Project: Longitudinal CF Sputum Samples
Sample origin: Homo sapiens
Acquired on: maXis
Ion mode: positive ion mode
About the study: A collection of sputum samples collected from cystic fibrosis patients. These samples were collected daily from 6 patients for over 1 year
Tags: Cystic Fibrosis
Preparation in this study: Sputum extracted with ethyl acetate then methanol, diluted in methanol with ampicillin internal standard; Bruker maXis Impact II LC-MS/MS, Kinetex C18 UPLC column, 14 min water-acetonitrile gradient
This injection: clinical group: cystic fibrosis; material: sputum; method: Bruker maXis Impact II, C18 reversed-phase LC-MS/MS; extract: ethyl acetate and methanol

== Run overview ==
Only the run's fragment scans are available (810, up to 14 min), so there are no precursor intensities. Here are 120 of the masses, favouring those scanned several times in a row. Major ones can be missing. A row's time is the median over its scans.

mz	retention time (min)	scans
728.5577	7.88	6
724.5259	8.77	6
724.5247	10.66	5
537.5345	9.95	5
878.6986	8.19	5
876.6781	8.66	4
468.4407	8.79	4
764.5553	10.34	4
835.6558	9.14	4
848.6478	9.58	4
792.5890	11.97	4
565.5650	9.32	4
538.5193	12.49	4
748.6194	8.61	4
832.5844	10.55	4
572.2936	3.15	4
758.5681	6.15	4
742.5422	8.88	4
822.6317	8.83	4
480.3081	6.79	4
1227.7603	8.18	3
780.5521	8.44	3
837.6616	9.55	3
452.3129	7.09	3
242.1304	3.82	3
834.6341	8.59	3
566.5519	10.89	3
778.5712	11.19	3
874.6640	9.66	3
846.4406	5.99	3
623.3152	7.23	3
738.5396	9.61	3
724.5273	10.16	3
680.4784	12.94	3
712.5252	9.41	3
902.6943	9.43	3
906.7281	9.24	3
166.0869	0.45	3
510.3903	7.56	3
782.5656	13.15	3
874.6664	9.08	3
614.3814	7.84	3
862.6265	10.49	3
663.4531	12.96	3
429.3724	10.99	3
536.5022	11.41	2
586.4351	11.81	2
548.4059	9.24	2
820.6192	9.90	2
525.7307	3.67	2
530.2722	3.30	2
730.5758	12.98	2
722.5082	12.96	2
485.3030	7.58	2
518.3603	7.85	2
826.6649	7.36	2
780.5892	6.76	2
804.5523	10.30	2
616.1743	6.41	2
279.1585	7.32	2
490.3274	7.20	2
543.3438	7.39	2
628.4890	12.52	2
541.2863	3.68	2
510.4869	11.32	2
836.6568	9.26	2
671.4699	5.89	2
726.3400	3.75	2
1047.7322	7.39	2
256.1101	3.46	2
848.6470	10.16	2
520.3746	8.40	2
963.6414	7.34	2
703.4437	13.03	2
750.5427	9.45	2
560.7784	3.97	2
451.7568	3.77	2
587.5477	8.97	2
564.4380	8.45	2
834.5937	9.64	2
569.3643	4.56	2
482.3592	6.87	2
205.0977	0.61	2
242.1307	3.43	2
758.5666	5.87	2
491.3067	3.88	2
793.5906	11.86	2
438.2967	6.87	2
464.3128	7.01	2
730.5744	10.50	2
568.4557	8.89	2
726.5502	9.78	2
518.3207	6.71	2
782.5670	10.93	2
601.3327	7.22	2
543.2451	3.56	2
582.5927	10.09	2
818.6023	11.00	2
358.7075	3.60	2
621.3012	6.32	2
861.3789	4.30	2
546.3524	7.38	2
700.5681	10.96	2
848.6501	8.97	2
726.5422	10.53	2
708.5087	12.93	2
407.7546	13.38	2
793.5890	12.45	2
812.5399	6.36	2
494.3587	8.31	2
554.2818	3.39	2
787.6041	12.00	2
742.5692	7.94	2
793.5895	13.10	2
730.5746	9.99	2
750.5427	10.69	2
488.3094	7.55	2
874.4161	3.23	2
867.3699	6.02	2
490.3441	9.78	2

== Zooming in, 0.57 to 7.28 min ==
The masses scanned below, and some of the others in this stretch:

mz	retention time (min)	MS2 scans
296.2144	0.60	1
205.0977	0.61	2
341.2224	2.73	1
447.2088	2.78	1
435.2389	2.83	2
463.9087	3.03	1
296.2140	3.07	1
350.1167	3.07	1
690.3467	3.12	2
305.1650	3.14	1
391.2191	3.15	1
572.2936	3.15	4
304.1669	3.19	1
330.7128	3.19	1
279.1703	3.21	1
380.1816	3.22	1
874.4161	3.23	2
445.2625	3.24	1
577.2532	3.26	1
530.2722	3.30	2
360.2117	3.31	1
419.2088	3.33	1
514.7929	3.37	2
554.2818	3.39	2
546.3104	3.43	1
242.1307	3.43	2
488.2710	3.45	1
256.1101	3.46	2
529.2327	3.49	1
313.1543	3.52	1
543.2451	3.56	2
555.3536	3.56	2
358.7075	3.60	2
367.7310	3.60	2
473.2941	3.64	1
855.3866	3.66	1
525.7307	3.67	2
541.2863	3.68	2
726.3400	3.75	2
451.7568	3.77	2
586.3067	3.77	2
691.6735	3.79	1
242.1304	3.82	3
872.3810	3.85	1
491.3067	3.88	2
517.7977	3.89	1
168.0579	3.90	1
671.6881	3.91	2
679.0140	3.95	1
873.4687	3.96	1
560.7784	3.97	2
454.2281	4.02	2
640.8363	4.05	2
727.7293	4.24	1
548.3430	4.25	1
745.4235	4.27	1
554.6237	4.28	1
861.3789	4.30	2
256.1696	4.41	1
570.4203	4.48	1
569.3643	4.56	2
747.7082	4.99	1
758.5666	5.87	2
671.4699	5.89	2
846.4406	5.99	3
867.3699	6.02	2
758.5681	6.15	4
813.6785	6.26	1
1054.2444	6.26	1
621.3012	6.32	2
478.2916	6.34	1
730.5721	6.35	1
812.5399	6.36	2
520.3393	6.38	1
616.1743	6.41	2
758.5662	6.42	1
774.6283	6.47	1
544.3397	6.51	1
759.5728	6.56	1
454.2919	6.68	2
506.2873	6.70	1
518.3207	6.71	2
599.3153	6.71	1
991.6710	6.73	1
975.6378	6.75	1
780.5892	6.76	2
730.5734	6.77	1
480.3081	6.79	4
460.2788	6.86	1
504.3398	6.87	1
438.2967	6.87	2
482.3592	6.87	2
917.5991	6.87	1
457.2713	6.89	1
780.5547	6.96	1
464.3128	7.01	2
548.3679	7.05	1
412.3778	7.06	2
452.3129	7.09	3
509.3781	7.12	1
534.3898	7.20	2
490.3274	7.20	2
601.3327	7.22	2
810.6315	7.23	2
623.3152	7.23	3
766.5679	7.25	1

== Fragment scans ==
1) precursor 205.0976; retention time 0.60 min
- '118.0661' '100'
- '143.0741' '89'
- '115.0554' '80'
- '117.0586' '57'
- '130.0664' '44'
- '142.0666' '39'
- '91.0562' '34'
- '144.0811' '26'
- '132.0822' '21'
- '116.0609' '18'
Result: Neutral formula C11H12N2O2 ([M+H]+); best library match Tryptophan, SMILES NC(Cc1c[nH]c2ccccc12)C(=O)O.
Assigned peaks:
115.0554 C9H7+
117.0586 C8H7N+•
118.0661 C8H8N+
130.0664 C9H8N+ indolylmethyl (quinolinium)
132.0822 C9H10N+
142.0666 C10H8N+
143.0741 C10H9N+•
144.0811 C10H10N+

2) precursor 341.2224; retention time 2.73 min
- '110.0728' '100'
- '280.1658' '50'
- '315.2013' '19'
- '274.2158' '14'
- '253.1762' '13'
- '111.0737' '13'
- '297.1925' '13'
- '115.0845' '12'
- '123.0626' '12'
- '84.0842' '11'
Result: Tentative composition C21H29N2O2+. Much of the strong signal is not assigned to this ion.

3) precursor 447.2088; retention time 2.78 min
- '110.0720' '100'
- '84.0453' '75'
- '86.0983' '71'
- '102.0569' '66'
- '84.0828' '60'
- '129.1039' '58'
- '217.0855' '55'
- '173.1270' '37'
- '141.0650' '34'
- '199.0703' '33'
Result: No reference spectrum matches. Formula: undetermined. Fragments with one fitting formula: 129.1039 C6H13N2O+, 84.0453 C4H6NO+. Often a marker: 84.0453 (glutamate or glutamine fragment); isomers are possible.

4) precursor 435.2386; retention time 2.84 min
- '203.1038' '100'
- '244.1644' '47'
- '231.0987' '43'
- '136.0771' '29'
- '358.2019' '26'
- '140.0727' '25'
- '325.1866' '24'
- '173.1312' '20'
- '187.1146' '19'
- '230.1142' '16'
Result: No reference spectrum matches. Formula: undetermined. Fragments with one fitting formula: 136.0771 C8H10NO+. Often a marker: 136.0771 (tyrosine immonium); isomers are possible.

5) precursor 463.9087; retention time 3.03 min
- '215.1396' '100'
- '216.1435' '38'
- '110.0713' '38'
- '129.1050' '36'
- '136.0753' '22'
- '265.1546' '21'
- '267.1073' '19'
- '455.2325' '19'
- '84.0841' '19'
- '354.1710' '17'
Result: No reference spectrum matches. Formula: undetermined. Fragments with one fitting formula: 110.0713 C5H8N3+. Often a marker: 110.0713 (histidine immonium); isomers are possible.

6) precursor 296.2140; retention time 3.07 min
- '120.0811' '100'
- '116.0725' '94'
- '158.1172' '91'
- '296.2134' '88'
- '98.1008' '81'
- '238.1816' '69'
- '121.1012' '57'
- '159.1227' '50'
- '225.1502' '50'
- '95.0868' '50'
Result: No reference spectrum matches. Formula: undetermined. Fragments with one fitting formula: 121.1012 C9H13+, 120.0811 C8H10N+, 95.0868 C7H11+. Often a marker: 120.0811 (phenylalanine immonium); isomers are possible.

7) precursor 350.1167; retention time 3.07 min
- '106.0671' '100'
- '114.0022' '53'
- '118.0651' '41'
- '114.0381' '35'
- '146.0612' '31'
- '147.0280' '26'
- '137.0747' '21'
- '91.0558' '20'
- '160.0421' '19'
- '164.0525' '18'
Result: [M+H]+ of C16H19N3O4S: Ampicillin, CC1(C)SC2C(NC(=O)C(N)c3ccccc3)C(=O)N2C1C(=O)O, or an isomer much like it.
Assigned peaks:
91.0558 C7H7+
114.0022 C4H4NOS+
114.0381 C5H8NS+
118.0651 C8H8N+
137.0747 C4H13N2OS+
146.0612 C9H8NO+
147.0280 C9H7S+

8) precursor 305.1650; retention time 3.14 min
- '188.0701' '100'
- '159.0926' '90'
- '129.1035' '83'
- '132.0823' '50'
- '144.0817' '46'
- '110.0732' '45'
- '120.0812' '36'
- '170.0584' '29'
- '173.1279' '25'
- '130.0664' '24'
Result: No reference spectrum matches. Formula: undetermined. Fragments with one fitting formula: 159.0926 C10H11N2+, 144.0817 C10H10N+, 132.0823 C9H10N+, 130.0664 C9H8N+, 129.1035 C6H13N2O+, 120.0812 C8H10N+. Often a marker: 159.0926 (tryptophan immonium), 130.0664 (indole methylene), 120.0812 (phenylalanine immonium); isomers are possible.

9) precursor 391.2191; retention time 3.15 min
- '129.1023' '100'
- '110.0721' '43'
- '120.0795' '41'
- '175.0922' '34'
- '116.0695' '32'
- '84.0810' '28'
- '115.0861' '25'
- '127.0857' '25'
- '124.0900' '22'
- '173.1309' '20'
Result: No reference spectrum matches. Formula: undetermined. Fragments with one fitting formula: 84.0810 C5H10N+. Often a marker: 84.0810 (lysine or pipecolate immonium); isomers are possible.

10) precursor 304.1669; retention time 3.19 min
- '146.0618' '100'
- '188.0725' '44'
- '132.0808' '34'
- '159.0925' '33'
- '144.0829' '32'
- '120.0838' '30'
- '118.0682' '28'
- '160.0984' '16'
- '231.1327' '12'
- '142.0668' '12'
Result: Tentatively Val-trp, CC(C)C(N)C(=O)NC(Cc1c[nH]c2ccccc12)C(=O)O or a related isomer (C16H21N3O3, [M+H]+). Likely class: Carboxylic acids and derivatives.
Assigned peaks:
132.0808 C9H10N+
142.0668 C10H8N+
146.0618 C9H8NO+
159.0925 C10H11N2+
188.0725 C11H10NO2+
Possible structures for C16H21N3O3 [M+H]+ (probability):
Val-trp, CC(C)C(N)C(=O)NC(Cc1c[nH]c2ccccc12)C(=O)O: 0.22
tryptophylvaline, CC(C)C(NC(=O)C(N)Cc1c[nH]c2ccccc12)C(=O)O: 0.08
2-(2-aminopentanoylamino)-3-(1H-indol-3-yl)propanoic acid, CCCC(N)C(=O)NC(Cc1c[nH]c2ccccc12)C(=O)O: 0.07
other: 0.63

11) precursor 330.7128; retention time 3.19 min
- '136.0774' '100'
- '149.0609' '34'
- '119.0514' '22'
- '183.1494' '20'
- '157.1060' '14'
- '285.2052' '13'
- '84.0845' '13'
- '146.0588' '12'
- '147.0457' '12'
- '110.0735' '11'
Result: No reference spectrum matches. Formula: undetermined.

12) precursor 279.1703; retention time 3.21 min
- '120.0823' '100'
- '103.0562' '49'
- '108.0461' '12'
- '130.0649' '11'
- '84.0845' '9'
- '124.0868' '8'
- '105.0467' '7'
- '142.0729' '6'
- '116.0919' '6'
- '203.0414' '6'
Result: Ion C15H23N2O3+, likely [M+H]+ of C15H22N2O3; structure open. Likely class: Carboxylic acids and derivatives.
Assigned peaks:
108.0461 C6H6NO+
120.0823 C8H10N+
130.0649 C9H8N+
Possible structures for C15H22N2O3 [M+H]+ (probability):
H-Phe-Leu-OH, CC(C)CC(NC(=O)C(N)Cc1ccccc1)C(=O)O: 0.10
other: 0.90

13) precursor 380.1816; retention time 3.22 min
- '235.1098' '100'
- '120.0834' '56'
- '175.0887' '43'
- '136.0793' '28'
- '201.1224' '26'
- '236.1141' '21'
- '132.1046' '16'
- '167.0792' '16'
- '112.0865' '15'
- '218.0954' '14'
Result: Tentative composition C18H26N3O6+.

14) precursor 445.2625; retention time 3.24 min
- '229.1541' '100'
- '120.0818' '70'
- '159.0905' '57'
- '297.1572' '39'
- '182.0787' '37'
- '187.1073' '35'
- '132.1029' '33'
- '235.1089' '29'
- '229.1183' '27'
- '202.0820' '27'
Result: Tentative composition C20H37N4O7+. This scan alone may not settle the call.
Assigned peaks:
120.0818 C8H10N+
132.1029 C6H14NO2+
182.0787 C4H12N3O5+
229.1183 C10H17N2O4+
235.1089 C12H15N2O3+
297.1572 C13H21N4O4+

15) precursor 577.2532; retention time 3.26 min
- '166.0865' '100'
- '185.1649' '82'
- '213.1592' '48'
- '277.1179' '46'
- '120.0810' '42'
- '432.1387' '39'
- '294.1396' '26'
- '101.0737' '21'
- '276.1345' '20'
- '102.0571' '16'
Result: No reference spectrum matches. Formula: undetermined. Fragments with one fitting formula: 120.0810 C8H10N+. Often a marker: 120.0810 (phenylalanine immonium); isomers are possible.

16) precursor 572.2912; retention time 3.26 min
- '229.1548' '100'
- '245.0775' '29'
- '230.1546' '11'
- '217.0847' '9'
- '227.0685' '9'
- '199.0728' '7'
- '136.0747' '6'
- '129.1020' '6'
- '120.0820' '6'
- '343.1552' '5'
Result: Ion C25H42N5O10+, likely [M+H]+ of C25H41N5O10; structure open.
Assigned peaks:
120.0820 C8H10N+
199.0728 C8H11N2O4+
217.0847 C8H13N2O5+
227.0685 C9H11N2O5+
230.1546 C15H20NO+
245.0775 C9H13N2O6+

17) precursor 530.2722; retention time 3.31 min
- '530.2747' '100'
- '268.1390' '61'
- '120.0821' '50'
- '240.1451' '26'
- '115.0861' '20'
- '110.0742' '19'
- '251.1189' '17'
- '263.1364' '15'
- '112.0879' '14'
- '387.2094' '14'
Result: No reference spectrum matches. Formula: undetermined. Fragments with one fitting formula: 120.0821 C8H10N+. Often a marker: 120.0821 (phenylalanine immonium); isomers are possible.

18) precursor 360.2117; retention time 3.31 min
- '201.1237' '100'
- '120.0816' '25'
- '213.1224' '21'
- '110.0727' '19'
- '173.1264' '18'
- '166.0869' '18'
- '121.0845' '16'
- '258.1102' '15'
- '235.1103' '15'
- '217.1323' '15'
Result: Tentative composition C16H30N3O6+. This scan alone may not settle the call.
Assigned peaks:
110.0727 C5H8N3+
120.0816 C8H10N+
166.0869 C9H12NO2+
201.1237 C9H17N2O3+
258.1102 C10H16N3O5+
Possible structures for C16H29N3O6 [M+H]+ (probability):
Asp-Ile-Leu, CCC(C)C(NC(=O)C(N)CC(=O)O)C(=O)NC(CC(C)C)C(=O)O: 0.08
Asp-Ile-Ile, CCC(C)C(NC(=O)C(NC(=O)C(N)CC(=O)O)C(C)CC)C(=O)O: 0.07
Leu-Asp-Leu, CC(C)CC(N)C(=O)NC(CC(=O)O)C(=O)NC(CC(C)C)C(=O)O: 0.05
Asp-Leu-Ile, CCC(C)C(NC(=O)C(CC(C)C)NC(=O)C(N)CC(=O)O)C(=O)O: 0.04
Asp-Leu-Leu, CC(C)CC(NC(=O)C(CC(C)C)NC(=O)C(N)CC(=O)O)C(=O)O: 0.04
other: 0.72

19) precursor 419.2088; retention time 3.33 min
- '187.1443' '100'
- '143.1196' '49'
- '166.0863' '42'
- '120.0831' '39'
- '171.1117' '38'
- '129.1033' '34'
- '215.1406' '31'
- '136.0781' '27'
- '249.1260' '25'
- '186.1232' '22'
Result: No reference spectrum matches. Formula: undetermined. Fragments with one fitting formula: 143.1196 C7H15N2O+.

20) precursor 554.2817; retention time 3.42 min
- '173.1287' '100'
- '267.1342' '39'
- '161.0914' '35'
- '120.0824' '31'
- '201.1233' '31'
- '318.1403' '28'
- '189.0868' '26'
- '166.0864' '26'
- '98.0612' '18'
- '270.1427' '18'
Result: Ion C25H40N5O9+, likely [M+H]+ of C25H39N5O9; structure open.
Assigned peaks:
98.0612 C5H8NO+
120.0824 C8H10N+
166.0864 C9H12NO2+
173.1287 C8H17N2O2+
270.1427 C7H20N5O6+

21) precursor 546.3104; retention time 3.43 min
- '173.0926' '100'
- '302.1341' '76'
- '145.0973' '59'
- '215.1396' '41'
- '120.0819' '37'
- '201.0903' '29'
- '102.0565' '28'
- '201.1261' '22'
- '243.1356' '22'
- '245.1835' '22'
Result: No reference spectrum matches. Formula: undetermined. Fragments with one fitting formula: 173.0926 C7H13N2O3+, 145.0973 C6H13N2O2+, 120.0819 C8H10N+, 102.0565 C4H8NO2+. Often a marker: 120.0819 (phenylalanine immonium); isomers are possible.

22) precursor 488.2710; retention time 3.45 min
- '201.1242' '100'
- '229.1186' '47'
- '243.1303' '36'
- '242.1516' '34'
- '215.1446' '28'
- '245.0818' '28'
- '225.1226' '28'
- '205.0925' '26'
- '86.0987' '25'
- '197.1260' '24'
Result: Tentative composition C21H38N5O8+.
Assigned peaks:
197.1260 C5H17N4O4+
201.1242 C9H17N2O3+
215.1446 C15H19O+
229.1186 C10H17N2O4+
242.1516 C11H20N3O3+
243.1303 C6H19N4O6+
245.0818 C14H13O4+

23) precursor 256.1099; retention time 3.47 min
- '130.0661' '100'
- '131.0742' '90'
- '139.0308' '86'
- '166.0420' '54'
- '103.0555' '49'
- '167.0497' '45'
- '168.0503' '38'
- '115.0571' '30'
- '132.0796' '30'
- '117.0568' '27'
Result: [M+H]+ of C13H18ClNO2, probably Radafaxine, CC1NC(C)(C)COC1(O)c1cccc(Cl)c1.
Assigned peaks:
103.0555 C8H7+
130.0661 C9H8N+
131.0742 C9H9N+•
139.0308 C8H8Cl+
166.0420 C9H9ClN+
167.0497 C9H10ClN+•
Possible structures for C13H18ClNO2 [M+H]+ (probability):
Radafaxine, CC1NC(C)(C)COC1(O)c1cccc(Cl)c1: 0.73
hydroxybupropion, CC(NC(C)(C)CO)C(=O)c1cccc(Cl)c1: 0.12
2-(4-chlorophenyl)-3,5,5-trimethylmorpholin-2-ol, CC1NC(C)(C)COC1(O)c1ccc(Cl)cc1: 0.04
other: 0.11

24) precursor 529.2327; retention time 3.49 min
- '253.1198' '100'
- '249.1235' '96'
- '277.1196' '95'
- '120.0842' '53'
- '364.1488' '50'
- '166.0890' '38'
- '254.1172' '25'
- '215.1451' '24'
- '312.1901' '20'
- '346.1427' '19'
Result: Tentative composition C26H33N4O8+. This scan alone may not settle the call.
Assigned peaks:
215.1451 C15H19O+
249.1235 C13H17N2O3+
253.1198 C12H17N2O4+
277.1196 C14H17N2O4+
346.1427 C17H20N3O5+
364.1488 C24H18N3O+
Possible structures for C26H32N4O8 [M+H]+ (probability):
NC(Cc1ccccc1)C(=O)NC(CCC(=O)O)C(=O)NC(CO)C(=O)NC(Cc1ccccc1)C(=O)O (in silico): 0.12
other: 0.88

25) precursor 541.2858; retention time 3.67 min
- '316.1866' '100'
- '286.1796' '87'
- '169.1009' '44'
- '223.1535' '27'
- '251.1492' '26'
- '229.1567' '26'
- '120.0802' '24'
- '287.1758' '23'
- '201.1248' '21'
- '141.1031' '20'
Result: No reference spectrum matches. Formula: undetermined.

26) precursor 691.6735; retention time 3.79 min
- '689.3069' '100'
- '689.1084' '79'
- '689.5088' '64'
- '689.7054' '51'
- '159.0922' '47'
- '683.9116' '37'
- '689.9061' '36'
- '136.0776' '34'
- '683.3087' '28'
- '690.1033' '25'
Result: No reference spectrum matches. Formula: undetermined. Fragments with one fitting formula: 159.0922 C10H11N2+, 136.0776 C8H10NO+. Often a marker: 159.0922 (tryptophan immonium), 136.0776 (tyrosine immonium); isomers are possible.

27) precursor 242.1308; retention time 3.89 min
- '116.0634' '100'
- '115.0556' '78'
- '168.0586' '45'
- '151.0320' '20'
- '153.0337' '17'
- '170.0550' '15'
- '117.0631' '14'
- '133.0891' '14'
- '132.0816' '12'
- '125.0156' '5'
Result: [M+H]+ of C13H20ClNO: threo-Dihydrobupropion, CC(NC(C)(C)C)C(O)c1cccc(Cl)c1.
Assigned peaks:
115.0556 C9H7+
116.0634 C9H8+•
125.0156 C7H6Cl+ chlorobenzyl
132.0816 C9H10N+
133.0891 C9H11N+•
153.0337 C8H8ClN+•
168.0586 C9H11ClN+
Possible structures for C13H20ClNO [M+H]+ (probability):
threo-Dihydrobupropion, CC(NC(C)(C)C)C(O)c1cccc(Cl)c1: 0.96
other: 0.04

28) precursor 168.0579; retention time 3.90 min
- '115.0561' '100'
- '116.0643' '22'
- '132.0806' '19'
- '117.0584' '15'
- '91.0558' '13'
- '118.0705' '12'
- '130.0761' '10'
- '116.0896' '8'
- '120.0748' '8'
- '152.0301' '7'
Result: Ion C9H11ClN+, likely [M+H]+ of C9H10ClN; structure open. Much of the strong signal is not assigned to this ion.

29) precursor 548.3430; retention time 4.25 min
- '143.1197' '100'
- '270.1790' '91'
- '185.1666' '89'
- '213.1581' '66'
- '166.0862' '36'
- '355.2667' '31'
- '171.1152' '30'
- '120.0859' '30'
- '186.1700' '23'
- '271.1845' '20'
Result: Ion C28H46N5O6+, likely [M+H]+ of C28H45N5O6; structure open.
Assigned peaks:
143.1197 C7H15N2O+
185.1666 C10H21N2O+
270.1790 C8H24N5O5+
355.2667 C24H35O2+

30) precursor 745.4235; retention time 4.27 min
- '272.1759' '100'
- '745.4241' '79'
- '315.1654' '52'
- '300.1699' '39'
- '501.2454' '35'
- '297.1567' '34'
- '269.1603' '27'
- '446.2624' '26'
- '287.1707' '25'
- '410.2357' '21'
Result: Ion C36H57N8O9+, likely [M+H]+ of C36H56N8O9; structure open.
Assigned peaks:
287.1707 C7H23N6O6+
745.4241 C36H57N8O9+ precursor

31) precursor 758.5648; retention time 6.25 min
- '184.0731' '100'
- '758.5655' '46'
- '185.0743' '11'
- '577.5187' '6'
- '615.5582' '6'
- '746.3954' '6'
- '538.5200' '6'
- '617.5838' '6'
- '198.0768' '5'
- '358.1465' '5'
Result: [M+H]+ of PC 34:2, C42H80NO8P (rule-based lipid annotation).
Assigned peaks:
198.0768 C9H12NO4+
538.5200 C34H68NO3+
577.5187 C37H69O4+
758.5655 C42H81NO8P+ precursor

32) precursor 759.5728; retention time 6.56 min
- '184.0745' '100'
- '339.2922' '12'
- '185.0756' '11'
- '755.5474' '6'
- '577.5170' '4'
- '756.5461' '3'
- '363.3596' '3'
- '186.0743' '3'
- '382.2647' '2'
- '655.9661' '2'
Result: Probably PC 34:2, C42H80NO8P, as [M+H]+. The selected precursor is its M+1 isotope peak.

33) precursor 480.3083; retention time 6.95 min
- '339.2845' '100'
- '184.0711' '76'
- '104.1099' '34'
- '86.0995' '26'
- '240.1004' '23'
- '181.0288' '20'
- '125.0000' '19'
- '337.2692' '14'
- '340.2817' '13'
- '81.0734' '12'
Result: The ion is C23H47NO7P+.

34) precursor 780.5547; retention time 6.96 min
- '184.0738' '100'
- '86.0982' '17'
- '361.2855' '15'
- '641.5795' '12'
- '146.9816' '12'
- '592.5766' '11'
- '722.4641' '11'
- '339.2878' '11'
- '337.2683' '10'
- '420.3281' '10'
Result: Ion C44H79NO8P+, likely [M+H]+ of C44H78NO8P; structure open.

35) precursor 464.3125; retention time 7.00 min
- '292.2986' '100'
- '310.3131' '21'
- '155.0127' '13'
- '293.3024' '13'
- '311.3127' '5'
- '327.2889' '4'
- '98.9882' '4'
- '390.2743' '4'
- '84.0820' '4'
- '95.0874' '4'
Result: The ion is C23H47NO6P+. This scan alone may not settle the call.

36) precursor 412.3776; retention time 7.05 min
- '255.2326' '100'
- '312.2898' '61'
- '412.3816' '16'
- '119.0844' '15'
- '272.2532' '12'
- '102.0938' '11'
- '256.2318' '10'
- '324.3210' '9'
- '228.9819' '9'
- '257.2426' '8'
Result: Tentative composition C25H50NO3+. This scan alone may not settle the call.
Assigned peaks:
255.2326 C16H31O2+
312.2898 C19H38NO2+
412.3816 C25H50NO3+ precursor

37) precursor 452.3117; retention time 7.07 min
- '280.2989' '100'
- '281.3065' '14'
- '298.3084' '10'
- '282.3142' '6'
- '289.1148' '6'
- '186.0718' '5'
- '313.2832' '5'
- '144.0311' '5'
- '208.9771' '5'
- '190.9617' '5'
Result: Tentative composition C22H47NO6P+. This scan alone may not settle the call.

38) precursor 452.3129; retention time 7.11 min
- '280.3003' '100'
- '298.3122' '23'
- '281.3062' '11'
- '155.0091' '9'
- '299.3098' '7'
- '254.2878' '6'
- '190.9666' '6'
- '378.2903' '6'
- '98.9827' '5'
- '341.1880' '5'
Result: Probably LPE O-17:1, C22H46NO6P, as [M+H]+.
Assigned peaks:
280.3003 C19H38N+
298.3122 C19H40NO+

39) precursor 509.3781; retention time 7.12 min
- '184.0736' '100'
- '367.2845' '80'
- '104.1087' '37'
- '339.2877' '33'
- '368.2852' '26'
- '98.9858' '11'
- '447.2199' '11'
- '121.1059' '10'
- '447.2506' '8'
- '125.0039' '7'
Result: Ion C26H55NO6P+, likely [M+H]+ of C26H54NO6P; structure open. The selected precursor is its M+1 isotope peak.

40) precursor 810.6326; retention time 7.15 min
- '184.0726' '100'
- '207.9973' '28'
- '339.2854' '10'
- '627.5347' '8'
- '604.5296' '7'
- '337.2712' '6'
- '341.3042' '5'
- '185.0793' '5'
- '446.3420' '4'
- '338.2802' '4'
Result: Tentative composition C47H89NO7P+.

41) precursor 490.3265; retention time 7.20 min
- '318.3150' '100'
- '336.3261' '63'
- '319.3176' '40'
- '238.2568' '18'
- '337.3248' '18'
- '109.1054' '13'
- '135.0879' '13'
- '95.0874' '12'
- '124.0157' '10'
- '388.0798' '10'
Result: The ion is C25H49NO6P+. This scan alone may not settle the call.

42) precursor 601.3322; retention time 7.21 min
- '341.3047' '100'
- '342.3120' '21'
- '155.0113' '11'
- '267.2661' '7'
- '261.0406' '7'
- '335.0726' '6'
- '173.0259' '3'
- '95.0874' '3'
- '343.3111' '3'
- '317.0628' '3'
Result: Tentatively the lipid LPI 18:0 (C27H53O12P, [M+H]+).
Assigned peaks:
155.0113 C3H8O5P+
261.0406 C13H9O6+
341.3047 C21H41O3+

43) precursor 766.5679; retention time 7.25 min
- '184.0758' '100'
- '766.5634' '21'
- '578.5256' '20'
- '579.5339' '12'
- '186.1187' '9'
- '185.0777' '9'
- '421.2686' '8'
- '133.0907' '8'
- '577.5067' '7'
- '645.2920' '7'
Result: Tentative composition C44H81NO7P+. This scan alone may not settle the call.

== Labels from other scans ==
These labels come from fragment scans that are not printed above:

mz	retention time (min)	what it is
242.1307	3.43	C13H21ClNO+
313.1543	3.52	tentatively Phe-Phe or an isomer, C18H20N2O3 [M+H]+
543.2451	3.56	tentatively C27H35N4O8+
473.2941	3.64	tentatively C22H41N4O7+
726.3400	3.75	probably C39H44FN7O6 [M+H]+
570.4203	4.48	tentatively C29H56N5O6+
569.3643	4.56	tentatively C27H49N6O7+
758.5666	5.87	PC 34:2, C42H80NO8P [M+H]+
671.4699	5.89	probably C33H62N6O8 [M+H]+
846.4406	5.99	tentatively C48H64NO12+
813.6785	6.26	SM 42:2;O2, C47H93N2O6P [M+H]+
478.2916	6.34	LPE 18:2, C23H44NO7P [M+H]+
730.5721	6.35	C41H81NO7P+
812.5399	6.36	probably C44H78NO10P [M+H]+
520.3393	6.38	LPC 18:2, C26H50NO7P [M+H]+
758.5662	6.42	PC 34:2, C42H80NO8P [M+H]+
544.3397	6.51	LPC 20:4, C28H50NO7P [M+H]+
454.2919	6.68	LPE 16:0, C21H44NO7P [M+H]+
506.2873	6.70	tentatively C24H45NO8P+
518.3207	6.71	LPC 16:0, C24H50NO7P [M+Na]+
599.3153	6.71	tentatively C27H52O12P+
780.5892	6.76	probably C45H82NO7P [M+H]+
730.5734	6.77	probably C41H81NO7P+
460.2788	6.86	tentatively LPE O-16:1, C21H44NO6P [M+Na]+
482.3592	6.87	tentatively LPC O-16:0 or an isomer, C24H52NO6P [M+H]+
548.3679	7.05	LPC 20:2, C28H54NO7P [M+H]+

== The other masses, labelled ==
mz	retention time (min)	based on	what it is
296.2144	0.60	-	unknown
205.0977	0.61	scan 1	putatively Tryptophan, C11H12N2O2 [M+H]+
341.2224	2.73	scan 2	tentatively C21H29N2O2+ (the spectrum may be mixed)
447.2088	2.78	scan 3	unknown
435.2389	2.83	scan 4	unknown
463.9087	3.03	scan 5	unknown
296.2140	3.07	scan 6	unknown
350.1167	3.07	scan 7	Ampicillin or an isomer, C16H19N3O4S [M+H]+
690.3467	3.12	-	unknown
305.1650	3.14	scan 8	unknown
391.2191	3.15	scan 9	unknown
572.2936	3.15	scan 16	probably C25H41N5O10 [M+H]+
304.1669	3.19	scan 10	tentatively Val-trp or an isomer, C16H21N3O3 [M+H]+
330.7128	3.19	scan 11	unknown
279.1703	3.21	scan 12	probably C15H22N2O3 [M+H]+
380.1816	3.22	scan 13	tentatively C18H26N3O6+
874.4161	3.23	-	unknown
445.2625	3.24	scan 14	tentatively C20H37N4O7+
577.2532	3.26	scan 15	unknown
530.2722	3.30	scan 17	unknown
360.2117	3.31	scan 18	tentatively C16H30N3O6+
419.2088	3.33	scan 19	unknown
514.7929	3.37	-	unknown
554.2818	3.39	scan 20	probably C25H39N5O9 [M+H]+
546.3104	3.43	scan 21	unknown
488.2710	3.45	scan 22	tentatively C21H38N5O8+
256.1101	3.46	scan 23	likely Radafaxine, C13H18ClNO2 [M+H]+
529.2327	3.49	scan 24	tentatively C26H33N4O8+
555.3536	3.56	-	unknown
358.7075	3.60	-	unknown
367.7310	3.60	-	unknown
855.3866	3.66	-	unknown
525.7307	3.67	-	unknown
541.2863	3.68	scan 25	unknown
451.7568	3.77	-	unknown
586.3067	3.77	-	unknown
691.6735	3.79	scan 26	unknown
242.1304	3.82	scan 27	threo-Dihydrobupropion, C13H20ClNO [M+H]+
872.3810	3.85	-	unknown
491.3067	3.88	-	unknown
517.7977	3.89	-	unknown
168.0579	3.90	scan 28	probably C9H10ClN [M+H]+ (the spectrum may be mixed)
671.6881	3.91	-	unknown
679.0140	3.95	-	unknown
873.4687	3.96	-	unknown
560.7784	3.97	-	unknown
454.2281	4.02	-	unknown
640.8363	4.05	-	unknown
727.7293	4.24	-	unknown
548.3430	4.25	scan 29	probably C28H45N5O6 [M+H]+
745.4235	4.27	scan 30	probably C36H56N8O9 [M+H]+
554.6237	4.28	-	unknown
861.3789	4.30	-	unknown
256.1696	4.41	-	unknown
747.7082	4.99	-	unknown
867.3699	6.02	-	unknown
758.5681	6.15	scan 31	PC 34:2, C42H80NO8P [M+H]+
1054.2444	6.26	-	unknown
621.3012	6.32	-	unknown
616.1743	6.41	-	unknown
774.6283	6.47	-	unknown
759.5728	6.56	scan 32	perhaps an isotope peak of C42H81NO8P+
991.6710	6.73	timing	probably [2M+H]+ of the molecule that gives 518.3207 (LPC 16:0)
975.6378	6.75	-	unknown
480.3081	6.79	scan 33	probably C23H47NO7P+
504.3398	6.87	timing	probably [M+Na]+ of the molecule that gives 482.3592 (tentatively LPC O-16:0 or an isomer)
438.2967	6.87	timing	probably [M+H]+ of the molecule that gives 460.2788 (tentatively LPE O-16:1)
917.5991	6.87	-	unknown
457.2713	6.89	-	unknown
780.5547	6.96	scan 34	probably C44H78NO8P [M+H]+
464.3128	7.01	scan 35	probably C23H47NO6P+
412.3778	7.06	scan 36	tentatively C25H50NO3+
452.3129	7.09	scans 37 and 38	likely LPE O-17:1, C22H46NO6P [M+H]+
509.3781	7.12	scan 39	perhaps an isotope peak of C26H55NO6P+
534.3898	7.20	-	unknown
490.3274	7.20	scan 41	probably C25H49NO6P+
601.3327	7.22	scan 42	tentatively LPI 18:0, C27H53O12P [M+H]+
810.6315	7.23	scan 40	tentatively C47H89NO7P+
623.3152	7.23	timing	probably [M+Na]+ of the molecule that gives 601.3327 (tentatively LPI 18:0)
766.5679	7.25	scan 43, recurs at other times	tentatively C44H81NO7P+ (perhaps background, or a peak's tail)

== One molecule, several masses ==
- At 6.71 min, 2 masses probably come from one molecule, LPC 16:0 (C24H50NO7P): 518.3207 [M+Na]+ and 991.6710 [2M+H]+.
- At 6.86 min, 2 masses probably come from one molecule, tentatively LPE O-16:1 (C21H44NO6P): 460.2788 [M+Na]+ and 438.2967 [M+H]+.
- At 6.87 min, 2 masses probably come from one molecule, tentatively LPC O-16:0 or an isomer (C24H52NO6P): 482.3592 [M+H]+ and 504.3398 [M+Na]+.
- At 7.22 min, 2 masses probably come from one molecule, tentatively LPI 18:0 (C27H53O12P): 601.3327 [M+H]+ and 623.3152 [M+Na]+.